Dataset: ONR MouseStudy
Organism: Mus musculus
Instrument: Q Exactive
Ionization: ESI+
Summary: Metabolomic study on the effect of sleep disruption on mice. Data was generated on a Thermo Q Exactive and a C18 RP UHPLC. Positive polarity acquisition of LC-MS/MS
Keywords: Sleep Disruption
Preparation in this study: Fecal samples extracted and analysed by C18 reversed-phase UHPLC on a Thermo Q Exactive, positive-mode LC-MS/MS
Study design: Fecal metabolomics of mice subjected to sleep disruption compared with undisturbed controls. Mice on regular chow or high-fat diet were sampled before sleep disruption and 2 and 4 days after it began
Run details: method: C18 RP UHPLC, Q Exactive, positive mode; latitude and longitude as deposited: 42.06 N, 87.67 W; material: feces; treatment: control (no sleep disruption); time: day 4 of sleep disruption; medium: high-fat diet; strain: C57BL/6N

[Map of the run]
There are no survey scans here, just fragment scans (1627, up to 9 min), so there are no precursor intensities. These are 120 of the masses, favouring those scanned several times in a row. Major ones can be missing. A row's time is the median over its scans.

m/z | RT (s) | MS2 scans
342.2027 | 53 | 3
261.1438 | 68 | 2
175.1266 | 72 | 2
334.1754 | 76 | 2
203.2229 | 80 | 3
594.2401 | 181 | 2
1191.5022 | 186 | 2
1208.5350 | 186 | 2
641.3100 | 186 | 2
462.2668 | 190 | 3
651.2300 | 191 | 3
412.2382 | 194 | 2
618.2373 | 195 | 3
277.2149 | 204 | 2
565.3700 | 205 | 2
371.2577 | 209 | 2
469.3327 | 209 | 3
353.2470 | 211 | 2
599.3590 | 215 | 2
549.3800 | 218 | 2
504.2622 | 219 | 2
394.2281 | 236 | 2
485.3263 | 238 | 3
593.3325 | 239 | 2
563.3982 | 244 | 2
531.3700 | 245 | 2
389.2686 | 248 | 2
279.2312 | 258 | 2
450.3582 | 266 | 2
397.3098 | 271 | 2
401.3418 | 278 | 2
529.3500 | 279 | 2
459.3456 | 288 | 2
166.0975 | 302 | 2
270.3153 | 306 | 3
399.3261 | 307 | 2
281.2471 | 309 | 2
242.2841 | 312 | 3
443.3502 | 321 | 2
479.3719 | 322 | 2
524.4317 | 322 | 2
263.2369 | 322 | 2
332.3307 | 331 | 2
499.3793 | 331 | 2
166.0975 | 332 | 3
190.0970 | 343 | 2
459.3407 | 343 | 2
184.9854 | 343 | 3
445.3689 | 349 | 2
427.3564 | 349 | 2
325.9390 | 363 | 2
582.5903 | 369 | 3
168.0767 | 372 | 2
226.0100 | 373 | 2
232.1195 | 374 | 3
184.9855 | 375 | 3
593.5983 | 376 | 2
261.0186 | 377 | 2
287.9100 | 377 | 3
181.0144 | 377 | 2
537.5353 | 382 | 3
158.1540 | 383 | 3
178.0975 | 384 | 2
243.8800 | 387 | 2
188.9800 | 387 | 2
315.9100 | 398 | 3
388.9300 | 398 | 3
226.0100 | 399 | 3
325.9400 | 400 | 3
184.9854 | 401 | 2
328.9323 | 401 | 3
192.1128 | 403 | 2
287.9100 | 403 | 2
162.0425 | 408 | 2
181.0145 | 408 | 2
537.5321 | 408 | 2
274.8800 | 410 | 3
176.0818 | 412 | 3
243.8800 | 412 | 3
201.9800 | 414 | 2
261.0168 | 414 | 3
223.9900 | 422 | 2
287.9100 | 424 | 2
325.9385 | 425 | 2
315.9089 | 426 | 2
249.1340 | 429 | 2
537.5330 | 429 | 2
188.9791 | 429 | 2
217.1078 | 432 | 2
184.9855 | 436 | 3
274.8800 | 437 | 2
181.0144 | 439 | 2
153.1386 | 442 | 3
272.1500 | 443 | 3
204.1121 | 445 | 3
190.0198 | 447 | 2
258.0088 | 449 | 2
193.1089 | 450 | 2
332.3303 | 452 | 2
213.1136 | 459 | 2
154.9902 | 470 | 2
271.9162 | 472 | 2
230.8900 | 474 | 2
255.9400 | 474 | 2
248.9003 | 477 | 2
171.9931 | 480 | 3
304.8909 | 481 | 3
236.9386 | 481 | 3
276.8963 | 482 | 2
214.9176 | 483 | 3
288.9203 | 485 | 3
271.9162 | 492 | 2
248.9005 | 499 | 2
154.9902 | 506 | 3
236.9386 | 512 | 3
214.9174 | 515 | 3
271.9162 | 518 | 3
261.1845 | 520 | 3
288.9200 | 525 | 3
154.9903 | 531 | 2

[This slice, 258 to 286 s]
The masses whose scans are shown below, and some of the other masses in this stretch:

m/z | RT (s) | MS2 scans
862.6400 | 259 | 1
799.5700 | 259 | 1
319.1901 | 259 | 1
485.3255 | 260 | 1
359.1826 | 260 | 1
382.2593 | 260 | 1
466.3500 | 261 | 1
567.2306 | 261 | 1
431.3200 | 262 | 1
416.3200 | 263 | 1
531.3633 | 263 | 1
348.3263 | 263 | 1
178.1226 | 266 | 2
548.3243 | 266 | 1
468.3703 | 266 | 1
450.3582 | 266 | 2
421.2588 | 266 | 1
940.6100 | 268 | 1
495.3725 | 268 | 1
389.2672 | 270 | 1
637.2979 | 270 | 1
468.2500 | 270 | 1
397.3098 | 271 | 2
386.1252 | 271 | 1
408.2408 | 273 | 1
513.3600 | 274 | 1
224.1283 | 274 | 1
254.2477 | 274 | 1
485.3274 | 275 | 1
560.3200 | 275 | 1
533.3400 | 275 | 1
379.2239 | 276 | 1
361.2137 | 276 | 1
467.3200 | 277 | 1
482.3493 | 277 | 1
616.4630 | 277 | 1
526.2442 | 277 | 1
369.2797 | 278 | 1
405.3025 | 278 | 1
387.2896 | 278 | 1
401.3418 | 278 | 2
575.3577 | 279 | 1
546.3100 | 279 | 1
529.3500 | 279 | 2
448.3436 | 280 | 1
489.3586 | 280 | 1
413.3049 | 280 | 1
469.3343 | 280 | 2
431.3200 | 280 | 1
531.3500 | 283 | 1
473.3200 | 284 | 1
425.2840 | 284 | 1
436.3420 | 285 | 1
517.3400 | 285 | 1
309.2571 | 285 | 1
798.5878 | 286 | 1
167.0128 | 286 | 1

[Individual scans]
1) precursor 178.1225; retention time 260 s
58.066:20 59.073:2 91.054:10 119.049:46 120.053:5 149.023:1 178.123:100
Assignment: Ion formula C11H16NO+; adduct and structure open.
Peaks:
  178.123 = C11H16NO+ precursor
  119.049 = C8H7O+
  91.054 = C7H7+
  58.066 = C3H8N+
Structure candidates for C11H16NO [M]+, most likely first:
  (3-formylphenyl)methyl-trimethylazanium, C[N+](C)(C)Cc1cccc(C=O)c1: 0.34
  (2-formylphenyl)methyl-trimethylazanium, C[N+](C)(C)Cc1ccccc1C=O: 0.27
  trimethyl(phenacyl)azanium, C[N+](C)(C)CC(=O)c1ccccc1: 0.16
  (4-formylphenyl)methyl-trimethylazanium, C[N+](C)(C)Cc1ccc(C=O)cc1: 0.04
  not listed: 0.19

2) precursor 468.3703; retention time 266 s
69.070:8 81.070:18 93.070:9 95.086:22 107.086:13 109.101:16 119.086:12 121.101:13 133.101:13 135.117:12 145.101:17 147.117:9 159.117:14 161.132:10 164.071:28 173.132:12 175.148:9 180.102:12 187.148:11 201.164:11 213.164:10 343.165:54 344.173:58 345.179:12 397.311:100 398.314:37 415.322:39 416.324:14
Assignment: Tentative composition C27H50NO5+. Likely class: Steroids and steroid derivatives.
Peaks:
  415.322 = C27H43O3+
  397.311 = C27H41O2+
  213.164 = C16H21+
  201.164 = C15H21+
  187.148 = C14H19+
  180.102 = C10H14NO2+
  175.148 = C13H19+
  173.132 = C13H17+
  164.071 = C9H10NO2+
  161.132 = C12H17+
  159.117 = C12H15+
  147.117 = C11H15+
  145.101 = C11H13+
  135.117 = C10H15+
  133.101 = C10H13+
  121.101 = C9H13+
  119.086 = C9H11+
  109.101 = C8H13+
  107.086 = C8H11+
  95.086 = C7H11+
  93.070 = C7H9+
  81.070 = C6H9+
  69.070 = C5H9+

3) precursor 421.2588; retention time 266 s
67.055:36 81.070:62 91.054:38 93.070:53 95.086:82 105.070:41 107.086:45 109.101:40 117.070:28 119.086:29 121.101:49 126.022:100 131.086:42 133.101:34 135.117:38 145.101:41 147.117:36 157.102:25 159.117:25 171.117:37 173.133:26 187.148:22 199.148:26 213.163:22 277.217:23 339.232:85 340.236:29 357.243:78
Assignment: Ion formula C24H37O6+; adduct and structure open.
Peaks:
  357.243 = C23H33O3+
  339.232 = C23H31O2+
  277.217 = C18H29O2+
  213.163 = C16H21+
  199.148 = C15H19+
  187.148 = C14H19+
  173.133 = C13H17+
  171.117 = C13H15+
  159.117 = C12H15+
  157.102 = C12H13+
  147.117 = C11H15+
  145.101 = C11H13+
  135.117 = C10H15+
  133.101 = C10H13+
  131.086 = C10H11+
  121.101 = C9H13+
  119.086 = C9H11+
  117.070 = C9H9+
  109.101 = C8H13+
  107.086 = C8H11+
  105.070 = C8H9+
  95.086 = C7H11+
  93.070 = C7H9+
  91.054 = C7H7+
  81.070 = C6H9+
  67.055 = C5H7+

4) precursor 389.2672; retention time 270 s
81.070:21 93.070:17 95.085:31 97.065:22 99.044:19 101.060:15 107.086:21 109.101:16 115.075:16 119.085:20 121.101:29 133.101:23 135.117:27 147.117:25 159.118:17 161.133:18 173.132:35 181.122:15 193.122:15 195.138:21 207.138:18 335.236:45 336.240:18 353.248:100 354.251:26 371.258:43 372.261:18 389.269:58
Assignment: Ion formula C24H37O4+; adduct and structure open. Likely class: Steroids and steroid derivatives.
Peaks:
  389.269 = C24H37O4+ precursor
  371.258 = C24H35O3+
  353.248 = C24H33O2+
  335.236 = C24H31O+
  207.138 = C13H19O2+
  195.138 = C12H19O2+
  193.122 = C12H17O2+
  181.122 = C11H17O2+
  173.132 = C13H17+
  161.133 = C12H17+
  159.118 = C12H15+
  147.117 = C11H15+
  135.117 = C10H15+
  133.101 = C10H13+
  121.101 = C9H13+
  119.085 = C9H11+
  115.075 = C6H11O2+
  109.101 = C8H13+
  107.086 = C8H11+
  101.060 = C5H9O2+
  99.044 = C5H7O2+
  97.065 = C6H9O+
  95.085 = C7H11+
  93.070 = C7H9+
  81.070 = C6H9+

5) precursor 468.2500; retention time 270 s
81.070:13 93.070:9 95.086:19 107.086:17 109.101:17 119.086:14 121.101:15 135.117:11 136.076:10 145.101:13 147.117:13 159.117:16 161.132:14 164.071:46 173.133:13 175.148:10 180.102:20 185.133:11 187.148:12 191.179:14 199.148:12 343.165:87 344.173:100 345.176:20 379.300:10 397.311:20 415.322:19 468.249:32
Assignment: Fragments with one fitting formula: 173.133 C13H17+, 161.132 C12H17+, 159.117 C12H15+, 147.117 C11H15+, 145.101 C11H13+, 135.117 C10H15+, 121.101 C9H13+, 119.086 C9H11+, 109.101 C8H13+, 107.086 C8H11+, 95.086 C7H11+, 93.070 C7H9+, 81.070 C6H9+. Candidate ion formulas, none certain: C26H34N3O5+ 0.12. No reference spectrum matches.

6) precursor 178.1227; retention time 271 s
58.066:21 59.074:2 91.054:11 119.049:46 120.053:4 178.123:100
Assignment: Ion formula C11H16NO+; adduct and structure open. Likely class: Benzene and substituted derivatives.
Peaks:
  178.123 = C11H16NO+ precursor
  119.049 = C8H7O+
  91.054 = C7H7+
  58.066 = C3H8N+
Structure candidates for C11H16NO [M]+, most likely first:
  (3-formylphenyl)methyl-trimethylazanium, C[N+](C)(C)Cc1cccc(C=O)c1: 0.34
  (2-formylphenyl)methyl-trimethylazanium, C[N+](C)(C)Cc1ccccc1C=O: 0.27
  trimethyl(phenacyl)azanium, C[N+](C)(C)CC(=O)c1ccccc1: 0.16
  (4-formylphenyl)methyl-trimethylazanium, C[N+](C)(C)Cc1ccc(C=O)cc1: 0.04
  not listed: 0.19

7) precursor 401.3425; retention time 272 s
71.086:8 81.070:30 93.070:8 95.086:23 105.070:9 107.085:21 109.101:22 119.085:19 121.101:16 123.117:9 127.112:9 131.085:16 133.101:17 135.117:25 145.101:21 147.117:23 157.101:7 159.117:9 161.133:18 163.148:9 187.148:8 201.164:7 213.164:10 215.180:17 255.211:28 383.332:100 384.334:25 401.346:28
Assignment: Ion formula C27H45O2+; adduct and structure open. Likely class: Steroids and steroid derivatives.
Peaks:
  401.346 = C27H45O2+ precursor
  383.332 = C27H43O+
  255.211 = C19H27+
  215.180 = C16H23+
  213.164 = C16H21+
  201.164 = C15H21+
  187.148 = C14H19+
  163.148 = C12H19+
  161.133 = C12H17+
  159.117 = C12H15+
  157.101 = C12H13+
  147.117 = C11H15+
  145.101 = C11H13+
  135.117 = C10H15+
  133.101 = C10H13+
  131.085 = C10H11+
  127.112 = C8H15O+
  123.117 = C9H15+
  121.101 = C9H13+
  119.085 = C9H11+
  109.101 = C8H13+
  107.085 = C8H11+
  105.070 = C8H9+
  95.086 = C7H11+
  93.070 = C7H9+
  81.070 = C6H9+
  71.086 = C5H11+

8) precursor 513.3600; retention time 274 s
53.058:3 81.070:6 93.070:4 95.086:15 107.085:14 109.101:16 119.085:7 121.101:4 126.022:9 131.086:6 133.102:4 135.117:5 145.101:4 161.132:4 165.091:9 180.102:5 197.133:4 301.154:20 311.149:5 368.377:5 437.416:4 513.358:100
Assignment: Tentative composition C32H49O5+. A better scan would help confirm this.
Peaks:
  513.358 = C32H49O5+ precursor
  197.133 = C15H17+
  165.091 = C10H13O2+
  161.132 = C12H17+
  145.101 = C11H13+
  135.117 = C10H15+
  133.102 = C10H13+
  131.086 = C10H11+
  121.101 = C9H13+
  119.085 = C9H11+
  109.101 = C8H13+
  107.085 = C8H11+
  95.086 = C7H11+
  93.070 = C7H9+
  81.070 = C6H9+

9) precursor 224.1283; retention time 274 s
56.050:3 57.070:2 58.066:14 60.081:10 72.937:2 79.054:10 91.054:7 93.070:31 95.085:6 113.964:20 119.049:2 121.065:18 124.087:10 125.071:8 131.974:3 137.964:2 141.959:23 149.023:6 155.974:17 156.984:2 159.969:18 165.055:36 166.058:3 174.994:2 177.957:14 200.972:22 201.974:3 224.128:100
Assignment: Tentative composition C12H18NO3+.

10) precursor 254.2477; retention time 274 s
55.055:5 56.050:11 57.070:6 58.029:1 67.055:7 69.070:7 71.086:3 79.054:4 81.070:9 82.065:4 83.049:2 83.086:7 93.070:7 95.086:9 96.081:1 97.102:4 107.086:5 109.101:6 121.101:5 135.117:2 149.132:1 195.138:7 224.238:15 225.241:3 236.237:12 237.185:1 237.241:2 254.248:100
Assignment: Ion formula C16H32NO+; adduct and structure open.
Peaks:
  254.248 = C16H32NO+ precursor
  236.237 = C16H30N+
  224.238 = C15H30N+
  135.117 = C10H15+
  121.101 = C9H13+
  109.101 = C8H13+
  107.086 = C8H11+
  97.102 = C7H13+
  96.081 = C6H10N+
  95.086 = C7H11+
  93.070 = C7H9+
  83.086 = C6H11+
  83.049 = C5H7O+
  82.065 = C5H8N+
  81.070 = C6H9+
  79.054 = C6H7+
  71.086 = C5H11+
  69.070 = C5H9+
  67.055 = C5H7+
  58.029 = C2H4NO+
  57.070 = C4H9+
  56.050 = C3H6N+
  55.055 = C4H7+

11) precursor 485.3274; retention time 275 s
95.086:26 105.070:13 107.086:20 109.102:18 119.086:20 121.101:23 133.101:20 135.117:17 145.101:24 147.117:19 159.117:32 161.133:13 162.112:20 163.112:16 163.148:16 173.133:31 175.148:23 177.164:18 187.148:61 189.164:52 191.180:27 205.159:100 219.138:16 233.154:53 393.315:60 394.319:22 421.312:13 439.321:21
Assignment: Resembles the [M+H-H2O]+ spectrum of arjunic acid (CC1(C)CCC2(C(=O)O)CCC3(C)C(=CCC4C5(C)CC(O)C(O)C(C)(C)C5CCC43C)C2C1O, m/z 471.3469); the precursor differs by +O -H2. That gives C30H45O5+. The link is tentative.
Peaks:
  439.321 = C29H43O3+
  421.312 = C29H41O2+
  219.138 = C14H19O2+
  205.159 = C14H21O+
  191.180 = C14H23+
  189.164 = C14H21+
  187.148 = C14H19+
  177.164 = C13H21+
  175.148 = C13H19+
  173.133 = C13H17+
  163.148 = C12H19+
  163.112 = C11H15O+
  161.133 = C12H17+
  159.117 = C12H15+
  147.117 = C11H15+
  145.101 = C11H13+
  135.117 = C10H15+
  133.101 = C10H13+
  121.101 = C9H13+
  119.086 = C9H11+
  109.102 = C8H13+
  107.086 = C8H11+
  105.070 = C8H9+
  95.086 = C7H11+

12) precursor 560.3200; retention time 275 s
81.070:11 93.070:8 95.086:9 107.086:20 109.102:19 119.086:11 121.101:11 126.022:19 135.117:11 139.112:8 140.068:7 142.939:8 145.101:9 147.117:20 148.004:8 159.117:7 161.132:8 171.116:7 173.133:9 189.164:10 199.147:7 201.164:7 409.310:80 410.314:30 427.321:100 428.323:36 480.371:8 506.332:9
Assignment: Ion formula C28H50NO8S+; adduct and structure open.

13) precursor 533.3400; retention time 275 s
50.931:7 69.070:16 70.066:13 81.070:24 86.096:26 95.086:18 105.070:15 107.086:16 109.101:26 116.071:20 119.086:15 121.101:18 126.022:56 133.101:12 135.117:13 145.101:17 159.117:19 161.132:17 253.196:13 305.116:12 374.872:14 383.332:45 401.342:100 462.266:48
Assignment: Fragments with one fitting formula: 161.132 C12H17+, 159.117 C12H15+, 145.101 C11H13+, 135.117 C10H15+, 133.101 C10H13+, 121.101 C9H13+, 119.086 C9H11+, 116.071 C5H10NO2+, 109.101 C8H13+, 107.086 C8H11+, 105.070 C8H9+, 95.086 C7H11+, 86.096 C5H12N+, 81.070 C6H9+, 70.066 C4H8N+, 69.070 C5H9+. Candidate ion formulas, none certain: C30H49N2O4S+ 0.20. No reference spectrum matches.

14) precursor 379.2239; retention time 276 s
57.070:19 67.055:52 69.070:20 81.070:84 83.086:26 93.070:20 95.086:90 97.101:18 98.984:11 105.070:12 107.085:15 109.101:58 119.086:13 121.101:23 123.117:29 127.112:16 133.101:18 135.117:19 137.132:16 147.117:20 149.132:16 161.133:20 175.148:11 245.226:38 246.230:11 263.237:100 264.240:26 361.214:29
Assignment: C18H36O6P+; most likely C18H35O6P as [M+H]+. No structure assigned. Another ion of the same compound would help confirm this.
Peaks:
  361.214 = C18H34O5P+
  175.148 = C13H19+
  161.133 = C12H17+
  149.132 = C11H17+
  147.117 = C11H15+
  137.132 = C10H17+
  135.117 = C10H15+
  133.101 = C10H13+
  127.112 = C8H15O+
  123.117 = C9H15+
  121.101 = C9H13+
  119.086 = C9H11+
  109.101 = C8H13+
  107.085 = C8H11+
  105.070 = C8H9+
  98.984 = H4O4P+
  97.101 = C7H13+
  95.086 = C7H11+
  93.070 = C7H9+
  83.086 = C6H11+
  81.070 = C6H9+
  69.070 = C5H9+
  67.055 = C5H7+
  57.070 = C4H9+

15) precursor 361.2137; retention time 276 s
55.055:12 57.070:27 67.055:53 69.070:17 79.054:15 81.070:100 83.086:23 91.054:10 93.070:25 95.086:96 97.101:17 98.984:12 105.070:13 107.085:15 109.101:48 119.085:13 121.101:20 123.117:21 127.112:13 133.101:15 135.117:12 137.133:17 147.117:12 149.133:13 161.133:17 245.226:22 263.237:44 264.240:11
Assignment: Elutes with scan 14, and the two masses fit one molecule, C18H35O6P, as [M+H]+ there and [M+H-H2O]+ here. From this scan alone: Losses from the precursor: H3PO4 to 263.237. Fragments with one fitting formula: 161.133 C12H17+, 149.133 C11H17+, 147.117 C11H15+, 137.133 C10H17+, 135.117 C10H15+, 133.101 C10H13+, 123.117 C9H15+, 121.101 C9H13+, 119.085 C9H11+, 109.101 C8H13+, 107.085 C8H11+, 105.070 C8H9+, 97.101 C7H13+, 95.086 C7H11+, 93.070 C7H9+, 91.054 C7H7+, 83.086 C6H11+, 81.070 C6H9+, 79.054 C6H7+, 69.070 C5H9+, 67.055 C5H7+, 57.070 C4H9+, 55.055 C4H7+. Candidate ion formulas, none certain: C18H34O5P+ 0.15; C20H29N2O4+ 0.09. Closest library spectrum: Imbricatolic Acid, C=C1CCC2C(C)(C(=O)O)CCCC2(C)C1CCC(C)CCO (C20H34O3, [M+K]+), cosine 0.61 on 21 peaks; too weak to name it.

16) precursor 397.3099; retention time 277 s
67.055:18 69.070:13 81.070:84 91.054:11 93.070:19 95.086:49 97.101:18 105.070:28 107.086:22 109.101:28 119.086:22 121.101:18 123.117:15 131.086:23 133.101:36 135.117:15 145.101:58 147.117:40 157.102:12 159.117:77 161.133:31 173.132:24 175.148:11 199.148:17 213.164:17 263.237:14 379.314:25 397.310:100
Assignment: Ion formula C27H41O2+; adduct and structure open. Likely class: Steroids and steroid derivatives.
Peaks:
  397.310 = C27H41O2+ precursor
  263.237 = C18H31O+
  213.164 = C16H21+
  199.148 = C15H19+
  175.148 = C13H19+
  173.132 = C13H17+
  161.133 = C12H17+
  159.117 = C12H15+
  157.102 = C12H13+
  147.117 = C11H15+
  145.101 = C11H13+
  135.117 = C10H15+
  133.101 = C10H13+
  131.086 = C10H11+
  123.117 = C9H15+
  121.101 = C9H13+
  119.086 = C9H11+
  109.101 = C8H13+
  107.086 = C8H11+
  105.070 = C8H9+
  97.101 = C7H13+
  95.086 = C7H11+
  93.070 = C7H9+
  91.054 = C7H7+
  81.070 = C6H9+
  69.070 = C5H9+
  67.055 = C5H7+

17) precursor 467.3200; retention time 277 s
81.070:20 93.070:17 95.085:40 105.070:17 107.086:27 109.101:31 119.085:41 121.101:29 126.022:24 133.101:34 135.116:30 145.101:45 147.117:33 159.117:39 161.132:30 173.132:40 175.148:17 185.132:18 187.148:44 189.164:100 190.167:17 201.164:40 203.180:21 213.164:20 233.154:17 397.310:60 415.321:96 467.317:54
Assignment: Candidate ion formulas, none certain: C27H47O4S+ 0.55. Under C27H47O4S+: assigned ions: 415.321 C27H43O3+, 397.310 C27H41O2+, 233.154 C15H21O2+, 213.164 C16H21+, 203.180 C15H23+, 201.164 C15H21+, 189.164 C14H21+, 187.148 C14H19+, 185.132 C14H17+, 175.148 C13H19+, 173.132 C13H17+, 161.132 C12H17+, 159.117 C12H15+, 147.117 C11H15+, 145.101 C11H13+, 135.116 C10H15+, 133.101 C10H13+, 121.101 C9H13+, 119.085 C9H11+, 109.101 C8H13+, 107.086 C8H11+, 105.070 C8H9+, 95.085 C7H11+, 93.070 C7H9+, 81.070 C6H9+. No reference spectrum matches.

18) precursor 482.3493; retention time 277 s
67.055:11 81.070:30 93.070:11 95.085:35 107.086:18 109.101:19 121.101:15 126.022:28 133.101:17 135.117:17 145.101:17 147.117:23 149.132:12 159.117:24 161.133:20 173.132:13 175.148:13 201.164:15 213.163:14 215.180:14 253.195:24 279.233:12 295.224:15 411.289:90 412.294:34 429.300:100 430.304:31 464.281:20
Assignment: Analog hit: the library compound | CCC1C(O)C2C(CC(O)C3(C)C(C(C)CC(C)C(=O)O)CCC23)C2(C)CCC(O)CC12 | [M+NH4]+ | delta +13.9793 | +O -H2. Formula C27H44O6, [M+NH4]+. Treat the relationship as a lead only.
Peaks:
  429.300 = C27H41O4+
  411.289 = C27H39O3+
  253.195 = C19H25+
  213.163 = C16H21+
  201.164 = C15H21+
  175.148 = C13H19+
  173.132 = C13H17+
  161.133 = C12H17+
  159.117 = C12H15+
  149.132 = C11H17+
  147.117 = C11H15+
  145.101 = C11H13+
  135.117 = C10H15+
  133.101 = C10H13+
  121.101 = C9H13+
  109.101 = C8H13+
  107.086 = C8H11+
  95.085 = C7H11+
  93.070 = C7H9+
  81.070 = C6H9+
  67.055 = C5H7+

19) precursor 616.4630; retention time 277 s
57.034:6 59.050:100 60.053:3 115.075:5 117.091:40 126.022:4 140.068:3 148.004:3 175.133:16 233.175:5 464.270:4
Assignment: [M+NH4]+ of C30H62O11, probably PPG (10), CC(O)COC(C)COC(C)COC(C)COC(C)COC(C)COC(C)COC(C)COC(C)COC(C)CO. Likely class: Organooxygen compounds.
Peaks:
  233.175 = C12H25O4+
  175.133 = C9H19O3+
  117.091 = C6H13O2+
  115.075 = C6H11O2+
  59.050 = C3H7O+
  57.034 = C3H5O+
Structure candidates for C30H62O11 [M+NH4]+, most likely first:
  PPG (10), CC(O)COC(C)COC(C)COC(C)COC(C)COC(C)COC(C)COC(C)COC(C)COC(C)CO: 0.81
  CC(O)COC(C)COC(C)COC(C)COC(C)COCC(C)OCC(C)OCC(C)OCC(C)OCC(C)O: 0.06
  not listed: 0.13

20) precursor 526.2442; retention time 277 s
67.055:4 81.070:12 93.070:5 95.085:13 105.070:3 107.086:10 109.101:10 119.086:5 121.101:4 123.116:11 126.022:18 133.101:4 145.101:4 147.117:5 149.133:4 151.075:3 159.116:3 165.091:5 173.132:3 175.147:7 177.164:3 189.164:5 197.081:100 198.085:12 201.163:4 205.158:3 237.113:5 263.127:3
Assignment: Tentative composition C26H40NO8S+. A better scan would help confirm this.
Peaks:
  237.113 = C13H17O4+
  197.081 = C10H13O4+
  189.164 = C14H21+
  175.147 = C13H19+
  165.091 = C10H13O2+
  147.117 = C11H15+
  126.022 = C2H8NO3S+
  123.116 = C9H15+
  121.101 = C9H13+
  119.086 = C9H11+
  109.101 = C8H13+
  107.086 = C8H11+
  95.085 = C7H11+
  93.070 = C7H9+
  81.070 = C6H9+
Structure candidates for C26H39NO8S [M+H]+, most likely first:
  COc1c(O)c(C)c(CC=C(C)CCC=C(C)CCC=C(C)C(=O)NCCS(=O)(=O)O)c(O)c1OC (in silico): 0.10
  not listed: 0.90

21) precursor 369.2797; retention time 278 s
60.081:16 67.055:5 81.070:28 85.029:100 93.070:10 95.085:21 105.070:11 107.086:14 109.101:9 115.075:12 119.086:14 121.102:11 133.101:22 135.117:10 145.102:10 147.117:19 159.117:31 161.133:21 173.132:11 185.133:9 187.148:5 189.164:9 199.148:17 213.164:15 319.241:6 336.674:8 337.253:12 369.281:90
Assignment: C25H37O2+; most likely C25H40O4 as [M+H-2H2O]+. No structure assigned.
Peaks:
  369.281 = C25H37O2+ precursor
  337.253 = C24H33O+
  319.241 = C24H31+
  213.164 = C16H21+
  199.148 = C15H19+
  189.164 = C14H21+
  187.148 = C14H19+
  185.133 = C14H17+
  173.132 = C13H17+
  161.133 = C12H17+
  159.117 = C12H15+
  147.117 = C11H15+
  145.102 = C11H13+
  135.117 = C10H15+
  133.101 = C10H13+
  121.102 = C9H13+
  119.086 = C9H11+
  115.075 = C6H11O2+
  109.101 = C8H13+
  107.086 = C8H11+
  105.070 = C8H9+
  95.085 = C7H11+
  93.070 = C7H9+
  85.029 = C4H5O2+
  81.070 = C6H9+
  67.055 = C5H7+

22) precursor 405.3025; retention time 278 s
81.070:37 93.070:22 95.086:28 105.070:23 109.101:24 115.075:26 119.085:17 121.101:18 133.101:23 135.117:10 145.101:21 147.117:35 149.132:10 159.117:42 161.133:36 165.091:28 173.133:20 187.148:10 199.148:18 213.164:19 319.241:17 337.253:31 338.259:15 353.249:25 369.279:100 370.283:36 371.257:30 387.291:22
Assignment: Comes out with scan 21, and together they fit one molecule, C25H40O4, as [M+H-2H2O]+ there and [M+H]+ here. The ion is then C25H41O4+.
Peaks:
  387.291 = C25H39O3+
  371.257 = C24H35O3+
  369.279 = C25H37O2+
  353.249 = C24H33O2+
  337.253 = C24H33O+
  319.241 = C24H31+
  213.164 = C16H21+
  199.148 = C15H19+
  187.148 = C14H19+
  173.133 = C13H17+
  165.091 = C10H13O2+
  161.133 = C12H17+
  159.117 = C12H15+
  149.132 = C11H17+
  147.117 = C11H15+
  145.101 = C11H13+
  135.117 = C10H15+
  133.101 = C10H13+
  121.101 = C9H13+
  119.085 = C9H11+
  115.075 = C6H11O2+
  109.101 = C8H13+
  105.070 = C8H9+
  95.086 = C7H11+
  93.070 = C7H9+
  81.070 = C6H9+

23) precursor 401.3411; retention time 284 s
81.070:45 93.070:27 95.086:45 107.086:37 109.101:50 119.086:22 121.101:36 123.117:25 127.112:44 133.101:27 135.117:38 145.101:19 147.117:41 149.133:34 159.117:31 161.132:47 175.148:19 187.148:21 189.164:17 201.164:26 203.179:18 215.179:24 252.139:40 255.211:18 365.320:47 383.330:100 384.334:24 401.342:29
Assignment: Ion formula C27H45O2+; adduct and structure open. Likely class: Steroids and steroid derivatives.
Peaks:
  401.342 = C27H45O2+ precursor
  383.330 = C27H43O+
  365.320 = C27H41+
  255.211 = C19H27+
  215.179 = C16H23+
  203.179 = C15H23+
  201.164 = C15H21+
  189.164 = C14H21+
  187.148 = C14H19+
  175.148 = C13H19+
  161.132 = C12H17+
  159.117 = C12H15+
  149.133 = C11H17+
  147.117 = C11H15+
  145.101 = C11H13+
  135.117 = C10H15+
  133.101 = C10H13+
  127.112 = C8H15O+
  123.117 = C9H15+
  121.101 = C9H13+
  119.086 = C9H11+
  109.101 = C8H13+
  107.086 = C8H11+
  95.086 = C7H11+
  93.070 = C7H9+
  81.070 = C6H9+

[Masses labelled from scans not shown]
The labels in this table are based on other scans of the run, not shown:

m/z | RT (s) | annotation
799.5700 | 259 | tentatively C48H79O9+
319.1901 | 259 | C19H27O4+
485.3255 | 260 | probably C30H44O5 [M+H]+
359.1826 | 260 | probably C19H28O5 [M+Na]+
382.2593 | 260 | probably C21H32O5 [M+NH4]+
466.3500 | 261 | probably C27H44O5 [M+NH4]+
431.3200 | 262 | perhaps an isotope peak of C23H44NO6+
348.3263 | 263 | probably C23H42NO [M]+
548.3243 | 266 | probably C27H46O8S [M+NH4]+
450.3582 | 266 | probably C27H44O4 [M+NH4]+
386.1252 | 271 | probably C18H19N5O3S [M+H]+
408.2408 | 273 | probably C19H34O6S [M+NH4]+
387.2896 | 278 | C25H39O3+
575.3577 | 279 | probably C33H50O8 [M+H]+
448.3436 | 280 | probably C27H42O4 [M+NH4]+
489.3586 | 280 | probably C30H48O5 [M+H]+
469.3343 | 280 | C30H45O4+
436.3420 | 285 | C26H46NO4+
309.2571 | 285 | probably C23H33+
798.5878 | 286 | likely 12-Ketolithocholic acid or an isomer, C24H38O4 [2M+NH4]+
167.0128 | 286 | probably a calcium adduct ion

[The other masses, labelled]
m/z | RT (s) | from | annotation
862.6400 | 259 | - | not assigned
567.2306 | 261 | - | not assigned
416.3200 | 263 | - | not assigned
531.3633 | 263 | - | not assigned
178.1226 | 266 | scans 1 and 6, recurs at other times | C11H16NO+ (perhaps background, or a peak's tail)
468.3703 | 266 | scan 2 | tentatively C27H50NO5+
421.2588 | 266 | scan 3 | C24H37O6+
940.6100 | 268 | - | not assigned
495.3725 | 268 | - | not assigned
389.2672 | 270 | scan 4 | C24H37O4+
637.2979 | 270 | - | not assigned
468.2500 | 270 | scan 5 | not assigned
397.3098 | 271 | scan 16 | C27H41O2+
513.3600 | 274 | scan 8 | tentatively C32H49O5+
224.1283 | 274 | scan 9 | tentatively C12H18NO3+
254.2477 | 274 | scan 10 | C16H32NO+
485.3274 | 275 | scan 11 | C30H45O5+
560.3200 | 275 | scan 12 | probably C28H50NO8S+
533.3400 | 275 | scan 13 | not assigned
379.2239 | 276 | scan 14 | probably C18H35O6P [M+H]+
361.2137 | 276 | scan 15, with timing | probably [M+H-H2O]+ of the molecule that gives 379.2239 (C18H35O6P)
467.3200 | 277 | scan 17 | not assigned
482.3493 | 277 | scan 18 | probably C27H44O6 [M+NH4]+
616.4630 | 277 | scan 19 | likely PPG (10), C30H62O11 [M+NH4]+, usually a lab contaminant
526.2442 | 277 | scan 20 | tentatively C26H40NO8S+
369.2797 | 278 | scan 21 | probably C25H40O4 [M+H-2H2O]+
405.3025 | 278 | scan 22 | C25H41O4+
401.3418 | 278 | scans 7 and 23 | C27H45O2+
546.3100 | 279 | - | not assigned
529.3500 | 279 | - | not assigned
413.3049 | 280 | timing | probably [M+H-H2O]+ of the molecule that gives 448.3436 (C27H42O4)
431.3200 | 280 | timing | probably [M+H]+ of the molecule that gives 448.3436 (C27H42O4)
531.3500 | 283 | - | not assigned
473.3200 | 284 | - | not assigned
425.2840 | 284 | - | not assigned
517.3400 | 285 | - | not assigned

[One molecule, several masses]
- At 276 s, 2 masses probably come from one molecule, C18H35O6P: 379.2239 [M+H]+ and 361.2137 [M+H-H2O]+.
- At 280 s, 3 masses probably come from one molecule, C27H42O4: 448.3436 [M+NH4]+, 431.3200 [M+H]+ and 413.3049 [M+H-H2O]+.